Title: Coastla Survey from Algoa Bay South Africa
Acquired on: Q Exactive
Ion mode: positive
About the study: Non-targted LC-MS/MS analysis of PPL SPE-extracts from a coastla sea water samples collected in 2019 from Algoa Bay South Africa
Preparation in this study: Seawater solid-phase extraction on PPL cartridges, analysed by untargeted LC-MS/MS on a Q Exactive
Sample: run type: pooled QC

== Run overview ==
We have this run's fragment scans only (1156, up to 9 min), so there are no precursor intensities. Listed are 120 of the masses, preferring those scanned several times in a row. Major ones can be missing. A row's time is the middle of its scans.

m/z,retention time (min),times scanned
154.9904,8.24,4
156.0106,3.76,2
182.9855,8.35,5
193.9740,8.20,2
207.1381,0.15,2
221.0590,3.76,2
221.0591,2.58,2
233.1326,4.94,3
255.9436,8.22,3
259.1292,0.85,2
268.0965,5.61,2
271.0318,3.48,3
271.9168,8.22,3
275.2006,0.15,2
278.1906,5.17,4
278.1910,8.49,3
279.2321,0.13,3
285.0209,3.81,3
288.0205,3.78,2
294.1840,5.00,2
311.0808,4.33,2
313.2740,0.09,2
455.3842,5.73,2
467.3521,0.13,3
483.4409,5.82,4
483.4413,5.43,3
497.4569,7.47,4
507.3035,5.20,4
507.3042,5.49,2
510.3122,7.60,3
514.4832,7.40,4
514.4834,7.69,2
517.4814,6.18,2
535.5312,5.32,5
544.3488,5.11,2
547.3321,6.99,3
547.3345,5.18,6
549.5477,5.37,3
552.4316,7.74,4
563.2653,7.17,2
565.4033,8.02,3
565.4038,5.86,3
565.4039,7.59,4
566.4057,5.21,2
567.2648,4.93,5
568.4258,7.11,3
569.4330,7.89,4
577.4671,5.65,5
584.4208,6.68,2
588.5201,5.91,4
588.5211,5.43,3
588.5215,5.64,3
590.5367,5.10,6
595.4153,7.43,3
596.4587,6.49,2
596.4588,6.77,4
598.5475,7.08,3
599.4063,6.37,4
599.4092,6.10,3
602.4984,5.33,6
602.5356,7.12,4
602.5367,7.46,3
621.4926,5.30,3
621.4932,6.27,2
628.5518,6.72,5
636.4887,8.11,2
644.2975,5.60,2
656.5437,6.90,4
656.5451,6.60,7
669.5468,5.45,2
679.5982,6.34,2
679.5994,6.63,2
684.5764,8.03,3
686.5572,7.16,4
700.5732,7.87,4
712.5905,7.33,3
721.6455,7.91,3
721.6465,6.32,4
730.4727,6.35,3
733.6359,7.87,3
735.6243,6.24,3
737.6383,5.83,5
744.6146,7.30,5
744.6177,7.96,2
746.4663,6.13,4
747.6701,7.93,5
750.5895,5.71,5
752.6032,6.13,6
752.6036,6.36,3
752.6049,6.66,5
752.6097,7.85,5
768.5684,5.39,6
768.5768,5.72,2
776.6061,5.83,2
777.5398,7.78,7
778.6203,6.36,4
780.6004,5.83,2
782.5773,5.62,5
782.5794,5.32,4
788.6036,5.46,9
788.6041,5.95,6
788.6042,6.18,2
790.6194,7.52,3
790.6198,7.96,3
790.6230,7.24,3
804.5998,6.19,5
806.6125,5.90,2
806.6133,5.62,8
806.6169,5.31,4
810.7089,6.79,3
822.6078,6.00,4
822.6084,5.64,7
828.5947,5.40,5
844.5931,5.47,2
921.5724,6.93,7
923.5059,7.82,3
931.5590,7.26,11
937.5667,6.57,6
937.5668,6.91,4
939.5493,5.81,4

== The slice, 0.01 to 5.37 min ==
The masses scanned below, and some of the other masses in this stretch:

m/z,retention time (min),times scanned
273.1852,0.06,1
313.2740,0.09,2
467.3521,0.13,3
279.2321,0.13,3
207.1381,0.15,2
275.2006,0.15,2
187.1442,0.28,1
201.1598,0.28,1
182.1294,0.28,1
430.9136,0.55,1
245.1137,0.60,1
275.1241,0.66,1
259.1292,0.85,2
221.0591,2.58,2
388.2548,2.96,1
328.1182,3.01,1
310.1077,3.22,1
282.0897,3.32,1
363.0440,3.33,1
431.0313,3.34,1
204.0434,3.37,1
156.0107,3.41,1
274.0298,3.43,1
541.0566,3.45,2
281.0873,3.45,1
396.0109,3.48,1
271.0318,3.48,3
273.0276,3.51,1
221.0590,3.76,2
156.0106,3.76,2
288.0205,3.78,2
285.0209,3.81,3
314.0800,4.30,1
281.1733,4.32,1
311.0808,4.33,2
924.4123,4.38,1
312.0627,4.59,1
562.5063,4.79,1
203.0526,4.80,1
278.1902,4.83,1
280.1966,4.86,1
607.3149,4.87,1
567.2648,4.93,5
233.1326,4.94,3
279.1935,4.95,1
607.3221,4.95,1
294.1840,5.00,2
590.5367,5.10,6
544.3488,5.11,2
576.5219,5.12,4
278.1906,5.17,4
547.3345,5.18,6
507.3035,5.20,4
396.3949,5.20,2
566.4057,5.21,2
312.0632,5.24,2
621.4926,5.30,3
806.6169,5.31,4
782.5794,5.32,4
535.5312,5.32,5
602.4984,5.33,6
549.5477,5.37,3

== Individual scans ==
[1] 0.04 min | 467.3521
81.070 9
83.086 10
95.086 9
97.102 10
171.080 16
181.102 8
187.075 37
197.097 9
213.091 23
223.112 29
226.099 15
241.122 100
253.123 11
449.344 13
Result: Composition C31H47O3+; not identified further.
Assigned peaks:
  81.070 C6H9+
  83.086 C6H11+
  95.086 C7H11+
  97.102 C7H13+
  171.080 C12H11O+
  181.102 C14H13+
  187.075 C12H11O2+
  197.097 C14H13O+
  213.091 C14H13O2+
  223.112 C16H15O+
  226.099 C15H14O2+•
  241.122 C16H17O2+
  253.123 C17H17O2+
  449.344 C31H45O2+ (loss of H2O)

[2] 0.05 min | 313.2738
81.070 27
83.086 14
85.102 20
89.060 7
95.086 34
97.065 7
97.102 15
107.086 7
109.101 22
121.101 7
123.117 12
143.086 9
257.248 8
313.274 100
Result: Probably MG 16:0, C19H38O4, as [M+H-H2O]+.
Assigned peaks:
  81.070 C6H9+
  83.086 C6H11+
  85.102 C6H13+
  95.086 C7H11+
  97.065 C6H9O+
  97.102 C7H13+
  107.086 C8H11+
  109.101 C8H13+
  121.101 C9H13+
  123.117 C9H15+
  257.248 C16H33O2+ (loss of C3H4O)
  313.274 precursor

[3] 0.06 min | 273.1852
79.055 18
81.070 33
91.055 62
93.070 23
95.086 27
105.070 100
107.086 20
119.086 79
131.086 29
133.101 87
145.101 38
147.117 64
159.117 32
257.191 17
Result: Composition C18H25O2+; not identified further.
Assigned peaks:
  79.055 C6H7+
  81.070 C6H9+
  91.055 C7H7+
  93.070 C7H9+
  95.086 C7H11+
  105.070 C8H9+
  107.086 C8H11+
  119.086 C9H11+
  131.086 C10H11+
  133.101 C10H13+
  145.101 C11H13+
  147.117 C11H15+
  159.117 C12H15+

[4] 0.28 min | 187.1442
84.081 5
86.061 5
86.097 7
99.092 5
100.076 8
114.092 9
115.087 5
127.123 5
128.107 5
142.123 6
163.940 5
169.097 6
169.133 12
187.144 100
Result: Composition C9H19N2O2+; not identified further.
Assigned peaks:
  84.081 C5H10N+
  86.061 C4H8NO+
  86.097 C5H12N+
  99.092 C5H11N2+ (loss of C4H8O2)
  100.076 C5H10NO+ (loss of C4H9NO)
  114.092 C6H12NO+ (loss of C3H7NO)
  115.087 C5H11N2O+ (loss of C4H8O)
  127.123 C7H15N2+ (loss of C2H4O2)
  128.107 C7H14NO+ (loss of C2H5NO)
  142.123 C8H16NO+ (loss of CH3NO)
  169.133 C9H17N2O+ (loss of H2O)
  187.144 precursor

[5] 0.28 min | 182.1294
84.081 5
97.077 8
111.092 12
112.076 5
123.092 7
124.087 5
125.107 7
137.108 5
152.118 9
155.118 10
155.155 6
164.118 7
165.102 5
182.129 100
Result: Composition C9H16N3O+; not identified further.
Assigned peaks:
  84.081 C5H10N+ (loss of C4H6N2O)
  97.077 C5H9N2+ (loss of C4H7NO)
  111.092 C6H11N2+ (loss of C3H5NO)
  112.076 C6H10NO+ (loss of C3H6N2)
  123.092 C7H11N2+ (loss of C2H5NO)
  124.087 C6H10N3+ (loss of C3H6O)
  125.107 C7H13N2+ (loss of C2H3NO)
  137.108 C8H13N2+ (loss of CH3NO)
  152.118 C8H14N3+ (loss of CH2O)
  155.118 C8H15N2O+ (loss of HCN)
  164.118 C9H14N3+ (loss of H2O)
  165.102 C9H13N2O+ (loss of NH3)
  182.129 precursor

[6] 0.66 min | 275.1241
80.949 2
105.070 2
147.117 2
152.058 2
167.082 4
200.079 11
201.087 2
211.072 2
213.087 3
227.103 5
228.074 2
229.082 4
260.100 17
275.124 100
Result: Ion C11H19N2O6+, likely [M+H]+ of C11H18N2O6; structure open.
Assigned peaks:
  105.070 C8H9+
  152.058 C7H8N2O2+•
  167.082 C8H11N2O2+
  200.079 C8H12N2O4+•
  201.087 C8H13N2O4+ (loss of C3H6O2)
  211.072 C9H11N2O4+
  213.087 C9H13N2O4+ (loss of C2H6O2)
  227.103 C10H15N2O4+ (loss of CH4O2)
  228.074 C9H12N2O5+•
  229.082 C9H13N2O5+ (loss of C2H6O)
  260.100 C10H16N2O6+•
  275.124 precursor

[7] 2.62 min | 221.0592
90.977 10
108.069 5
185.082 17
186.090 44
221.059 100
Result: Ion C10H10ClN4+, likely [M+H]+ of C10H9ClN4; structure open.
Possible structures for C10H9ClN4 [M+H]+ (probability):
  7% 4-N-(6-chloropyridazin-3-yl)benzene-1,4-diamine, Nc1ccc(Nc2ccc(Cl)nn2)cc1
  6% Nc1ccc(Nc2nccc(Cl)n2)cc1 (in silico)
  6% 4-N-(5-chloropyrimidin-2-yl)benzene-1,4-diamine, Nc1ccc(Nc2ncc(Cl)cn2)cc1
  81% something else
Assigned peaks:
  108.069 C6H8N2+•
  185.082 C10H9N4+ (loss of HCl)
  186.090 C10H10N4+•
  221.059 precursor

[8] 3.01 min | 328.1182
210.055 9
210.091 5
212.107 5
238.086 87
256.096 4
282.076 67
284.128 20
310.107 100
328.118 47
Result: Ion C18H18NO5+, likely [M+H]+ of C18H17NO5; structure open.
Assigned peaks:
  210.055 C13H8NO2+
  210.091 C14H12NO+
  212.107 C14H14NO+
  238.086 C15H12NO2+ (loss of C3H6O3)
  256.096 C15H14NO3+ (loss of C3H4O2)
  282.076 C16H12NO4+ (loss of C2H6O)
  284.128 C17H18NO3+ (loss of CO2)
  310.107 C18H16NO4+ (loss of H2O)
  328.118 precursor

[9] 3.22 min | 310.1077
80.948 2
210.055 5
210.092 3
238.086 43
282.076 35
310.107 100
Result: Best ion formula, uncertain: C18H16NO4+.
Assigned peaks:
  210.055 C13H8NO2+
  210.092 C14H12NO+
  238.086 C15H12NO2+ (loss of C3H4O2)
  282.076 C16H12NO4+ (loss of C2H4)
  310.107 precursor

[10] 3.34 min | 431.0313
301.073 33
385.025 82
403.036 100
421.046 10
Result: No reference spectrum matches. No formula scored well. Mass differences fit CO to 403.036, CH2O2 to 385.025.

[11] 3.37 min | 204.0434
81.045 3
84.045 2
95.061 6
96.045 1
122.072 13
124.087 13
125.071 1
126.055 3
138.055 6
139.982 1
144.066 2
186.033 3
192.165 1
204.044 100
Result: Composition C6H10N3O3S+; not identified further.
Assigned peaks:
  81.045 C4H5N2+
  84.045 C4H6NO+
  95.061 C5H7N2+
  96.045 C5H6NO+
  122.072 C6H8N3+ (loss of H2O3S)
  124.087 C6H10N3+ (loss of SO3)
  125.071 C6H9N2O+ (loss of HNO2S)
  126.055 C6H8NO2+ (loss of H2N2OS)
  144.066 C6H10NO3+ (loss of N2S)
  186.033 C6H8N3O2S+ (loss of H2O)
  204.044 precursor

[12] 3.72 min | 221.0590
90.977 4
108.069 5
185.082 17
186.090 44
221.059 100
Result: Ion C10H10ClN4+, likely [M+H]+ of C10H9ClN4; structure open.
Possible structures for C10H9ClN4 [M+H]+ (probability):
  22% 4-N-(6-chloropyridazin-3-yl)benzene-1,4-diamine, Nc1ccc(Nc2ccc(Cl)nn2)cc1
  3% Nc1ccc(Nc2nccc(Cl)n2)cc1 (in silico)
  75% something else
Assigned peaks:
  108.069 C6H8N2+•
  185.082 C10H9N4+ (loss of HCl)
  186.090 C10H10N4+•
  221.059 precursor

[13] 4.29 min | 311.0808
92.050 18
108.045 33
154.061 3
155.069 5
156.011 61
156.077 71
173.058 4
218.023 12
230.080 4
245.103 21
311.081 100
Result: Sulfadimethoxine, C12H14N4O4S, [M+H]+, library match (level 2). SMILES COc1cc(NS(=O)(=O)c2ccc(N)cc2)nc(OC)n1 Stereochemistry is not determined.
Assigned peaks:
  92.050 C6H6N+
  108.045 C6H6NO+
  154.061 C6H8N3O2+
  156.011 C6H6NO2S+
  156.077 C6H10N3O2+
  218.023 C6H8N3O4S+ (loss of C6H7N)
  245.103 C12H13N4O2+ (loss of H2O2S)
  311.081 precursor

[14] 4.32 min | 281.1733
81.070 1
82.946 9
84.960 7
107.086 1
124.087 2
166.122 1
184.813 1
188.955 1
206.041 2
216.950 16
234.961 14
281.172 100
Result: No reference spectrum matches. No formula scored well. Low-mass fragments fit 124.087 C6H10N3+, 81.070 C6H9+.

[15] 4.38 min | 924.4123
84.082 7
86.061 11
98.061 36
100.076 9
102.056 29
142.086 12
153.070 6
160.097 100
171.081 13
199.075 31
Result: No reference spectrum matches. No formula scored well. Low-mass fragments fit 142.086 C7H12NO2+, 102.056 C4H8NO2+, 100.076 C5H10NO+, 98.061 C5H8NO+, 86.061 C4H8NO+, 84.082 C5H10N+.

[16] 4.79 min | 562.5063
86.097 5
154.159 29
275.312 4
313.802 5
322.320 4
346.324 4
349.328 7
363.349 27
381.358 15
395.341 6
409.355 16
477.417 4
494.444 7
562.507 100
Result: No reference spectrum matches. No formula scored well. Mass differences fit C5H8 to 494.444. Low-mass fragments fit 154.159 C10H20N+, 86.097 C5H12N+. Often a marker: 86.097 (leucine or isoleucine immonium); isomers are possible.

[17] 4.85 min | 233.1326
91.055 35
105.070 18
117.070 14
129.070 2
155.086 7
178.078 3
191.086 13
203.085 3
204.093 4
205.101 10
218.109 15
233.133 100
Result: Composition C18H17+; not identified further.
Assigned peaks:
  91.055 C7H7+
  105.070 C8H9+
  117.070 C9H9+
  129.070 C10H9+
  155.086 C12H11+ (loss of C6H6)
  191.086 C15H11+ (loss of C3H6)
  203.085 C16H11+ (loss of C2H6)
  204.093 C16H12+•
  205.101 C16H13+ (loss of C2H4)
  218.109 C17H14+•
  233.133 precursor

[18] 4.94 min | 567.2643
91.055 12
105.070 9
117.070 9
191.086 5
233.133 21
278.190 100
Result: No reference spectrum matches. Ranked ion formulas (unconfirmed): C38H35N2O3+, score 0.14. Low-mass fragments fit 117.070 C9H9+, 105.070 C8H9+, 91.055 C7H7+.

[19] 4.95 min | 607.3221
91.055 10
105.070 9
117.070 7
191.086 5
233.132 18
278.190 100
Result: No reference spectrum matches. Ranked ion formulas (unconfirmed): C31H47N2O10+, score 0.20. Low-mass fragments fit 117.070 C9H9+, 105.070 C8H9+, 91.055 C7H7+.

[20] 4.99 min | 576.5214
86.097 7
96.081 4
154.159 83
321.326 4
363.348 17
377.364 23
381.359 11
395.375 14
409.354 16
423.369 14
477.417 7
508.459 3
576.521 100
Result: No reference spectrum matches. No formula scored well. Low-mass fragments fit 154.159 C10H20N+, 86.097 C5H12N+.

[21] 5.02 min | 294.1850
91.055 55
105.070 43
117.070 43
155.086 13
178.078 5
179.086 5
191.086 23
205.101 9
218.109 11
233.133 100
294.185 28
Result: Composition C20H24NO+; not identified further.
Assigned peaks:
  91.055 C7H7+
  105.070 C8H9+
  117.070 C9H9+
  155.086 C12H11+
  179.086 C14H11+
  191.086 C15H11+
  205.101 C16H13+ (loss of C4H11NO)
  218.109 C17H14+•
  233.133 C18H17+ (loss of C2H7NO)
  294.185 precursor

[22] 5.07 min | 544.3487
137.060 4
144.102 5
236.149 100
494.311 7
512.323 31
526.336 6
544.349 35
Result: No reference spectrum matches. Ranked ion formulas (unconfirmed): C28H50NO9+, score 0.89. If right, neutral C28H49NO9, [M+H]+. If C28H50NO9+: assigned ions: 526.336 C28H48NO8+, 512.323 C27H46NO8+, 494.311 C27H44NO7+, 236.149 C10H22NO5+, 144.102 C7H14NO2+, 137.060 C8H9O2+. Mass differences fit CH4O to 512.323.

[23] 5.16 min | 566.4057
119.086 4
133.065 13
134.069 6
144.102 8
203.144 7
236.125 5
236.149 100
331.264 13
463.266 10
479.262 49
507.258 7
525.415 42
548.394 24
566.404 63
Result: Best ion formula, uncertain: C32H56NO7+.
Assigned peaks:
  119.086 C9H11+
  133.065 C9H9O+
  144.102 C7H14NO2+
  203.144 C14H19O+
  236.149 C10H22NO5+
  331.264 C22H35O2+
  548.394 C32H54NO6+ (loss of H2O)
  566.404 precursor

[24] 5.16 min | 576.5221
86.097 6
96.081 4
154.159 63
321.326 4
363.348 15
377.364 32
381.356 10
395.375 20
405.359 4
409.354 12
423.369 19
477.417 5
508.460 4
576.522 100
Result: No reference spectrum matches. No formula scored well. Low-mass fragments fit 154.159 C10H20N+, 96.081 C6H10N+, 86.097 C5H12N+.

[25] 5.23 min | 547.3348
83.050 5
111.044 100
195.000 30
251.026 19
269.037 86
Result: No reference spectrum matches. No formula scored well. Low-mass fragments fit 111.044 C6H7O2+, 83.050 C5H7O+.

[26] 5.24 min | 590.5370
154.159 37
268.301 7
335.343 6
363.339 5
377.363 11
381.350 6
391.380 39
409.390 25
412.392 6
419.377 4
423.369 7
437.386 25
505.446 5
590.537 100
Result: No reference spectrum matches. No formula scored well. Low-mass fragments fit 154.159 C10H20N+.

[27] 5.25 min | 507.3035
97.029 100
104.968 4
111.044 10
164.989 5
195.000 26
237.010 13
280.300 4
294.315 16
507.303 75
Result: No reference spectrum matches. Ranked ion formulas (unconfirmed): C22H43N4O9+, score 0.15. Low-mass fragments fit 111.044 C6H7O2+, 97.029 C5H5O2+.

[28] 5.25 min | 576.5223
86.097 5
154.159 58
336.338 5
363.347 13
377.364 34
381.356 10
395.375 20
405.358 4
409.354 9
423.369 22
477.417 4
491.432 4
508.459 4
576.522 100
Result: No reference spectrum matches. No formula scored well. Low-mass fragments fit 154.159 C10H20N+, 86.097 C5H12N+.

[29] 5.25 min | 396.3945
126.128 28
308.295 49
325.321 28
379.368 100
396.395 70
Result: Ion C24H50N3O+, likely [M+H]+ of C24H49N3O; structure open.
Assigned peaks:
  126.128 C8H16N+
  308.295 C20H38NO+ (loss of C4H12N2)
  325.321 C20H41N2O+ (loss of C4H9N)
  379.368 C24H47N2O+ (loss of NH3)
  396.395 precursor

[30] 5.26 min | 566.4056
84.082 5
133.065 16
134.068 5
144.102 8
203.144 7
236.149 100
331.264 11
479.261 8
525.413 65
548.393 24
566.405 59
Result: Best ion formula, uncertain: C32H56NO7+.
Assigned peaks:
  84.082 C5H10N+
  133.065 C9H9O+
  144.102 C7H14NO2+
  203.144 C14H19O+
  236.149 C10H22NO5+
  331.264 C22H35O2+
  548.393 C32H54NO6+ (loss of H2O)
  566.405 precursor

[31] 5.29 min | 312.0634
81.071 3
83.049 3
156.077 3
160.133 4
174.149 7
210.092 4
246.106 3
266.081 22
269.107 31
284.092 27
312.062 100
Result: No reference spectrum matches. No formula scored well. Low-mass fragments fit 156.077 C6H10N3O2+, 81.071 C6H9+.

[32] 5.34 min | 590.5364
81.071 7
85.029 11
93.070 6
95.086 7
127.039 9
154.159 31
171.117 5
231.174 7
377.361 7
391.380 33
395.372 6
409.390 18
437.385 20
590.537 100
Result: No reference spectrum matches. Ranked ion formulas (unconfirmed): C34H72NO6+, score 0.19. Low-mass fragments fit 171.117 C13H15+, 154.159 C10H20N+, 95.086 C7H11+, 93.070 C7H9+, 85.029 C4H5O2+, 81.071 C6H9+.

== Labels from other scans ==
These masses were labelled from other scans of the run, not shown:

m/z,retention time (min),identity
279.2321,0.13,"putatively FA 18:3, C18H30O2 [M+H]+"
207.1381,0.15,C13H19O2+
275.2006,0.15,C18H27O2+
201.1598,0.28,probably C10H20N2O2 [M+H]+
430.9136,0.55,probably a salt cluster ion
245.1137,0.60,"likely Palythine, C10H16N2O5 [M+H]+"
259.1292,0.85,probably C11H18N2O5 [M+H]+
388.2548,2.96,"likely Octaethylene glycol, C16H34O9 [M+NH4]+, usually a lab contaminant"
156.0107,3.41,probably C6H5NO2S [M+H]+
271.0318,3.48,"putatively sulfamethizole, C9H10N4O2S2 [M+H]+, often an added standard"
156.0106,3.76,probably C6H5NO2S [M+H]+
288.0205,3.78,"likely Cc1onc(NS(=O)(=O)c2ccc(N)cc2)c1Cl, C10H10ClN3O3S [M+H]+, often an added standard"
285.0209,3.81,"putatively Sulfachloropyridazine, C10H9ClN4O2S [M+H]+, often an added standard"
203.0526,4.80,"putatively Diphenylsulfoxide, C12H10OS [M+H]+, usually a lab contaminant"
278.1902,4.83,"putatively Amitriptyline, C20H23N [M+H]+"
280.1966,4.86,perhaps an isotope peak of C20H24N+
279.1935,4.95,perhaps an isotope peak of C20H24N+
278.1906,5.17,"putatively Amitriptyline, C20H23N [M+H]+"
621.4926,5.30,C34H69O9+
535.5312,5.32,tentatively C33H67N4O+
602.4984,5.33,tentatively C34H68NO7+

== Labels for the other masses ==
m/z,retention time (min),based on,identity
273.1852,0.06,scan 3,C18H25O2+
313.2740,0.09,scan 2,"likely MG 16:0, C19H38O4 [M+H-H2O]+"
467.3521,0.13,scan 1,C31H47O3+
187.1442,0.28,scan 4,C9H19N2O2+
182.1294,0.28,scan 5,C9H16N3O+
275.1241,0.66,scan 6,probably C11H18N2O6 [M+H]+
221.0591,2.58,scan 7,probably C10H9ClN4 [M+H]+
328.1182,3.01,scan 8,probably C18H17NO5 [M+H]+
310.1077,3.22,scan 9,tentatively C18H16NO4+
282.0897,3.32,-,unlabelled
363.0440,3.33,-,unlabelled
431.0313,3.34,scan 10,unlabelled
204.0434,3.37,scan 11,C6H10N3O3S+
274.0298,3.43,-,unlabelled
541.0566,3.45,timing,"probably [2M+H]+ of the molecule that gives 271.0318 (putatively sulfamethizole), often an added standard"
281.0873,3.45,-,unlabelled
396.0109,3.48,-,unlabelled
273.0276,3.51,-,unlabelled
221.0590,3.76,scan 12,probably C10H9ClN4 [M+H]+
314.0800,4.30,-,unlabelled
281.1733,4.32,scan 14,unlabelled
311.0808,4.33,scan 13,"putatively Sulfadimethoxine, C12H14N4O4S [M+H]+, often an added standard"
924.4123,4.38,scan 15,unlabelled
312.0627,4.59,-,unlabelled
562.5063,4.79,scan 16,unlabelled
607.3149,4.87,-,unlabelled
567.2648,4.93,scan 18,unlabelled
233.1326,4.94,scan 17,C18H17+
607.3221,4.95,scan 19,unlabelled
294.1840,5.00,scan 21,C20H24NO+
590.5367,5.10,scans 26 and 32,unlabelled
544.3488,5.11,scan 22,unlabelled
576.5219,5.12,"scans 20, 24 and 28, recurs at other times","unlabelled (perhaps background, or a peak's tail)"
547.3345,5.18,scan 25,unlabelled
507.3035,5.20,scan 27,unlabelled
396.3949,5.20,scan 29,probably C24H49N3O [M+H]+
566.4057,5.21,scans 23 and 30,tentatively C32H56NO7+
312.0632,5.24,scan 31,unlabelled
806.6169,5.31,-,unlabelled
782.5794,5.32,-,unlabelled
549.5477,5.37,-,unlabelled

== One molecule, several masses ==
- At 3.48 min, 2 masses probably come from one molecule, putatively sulfamethizole (C9H10N4O2S2), often an added standard: 271.0318 [M+H]+ and 541.0566 [2M+H]+.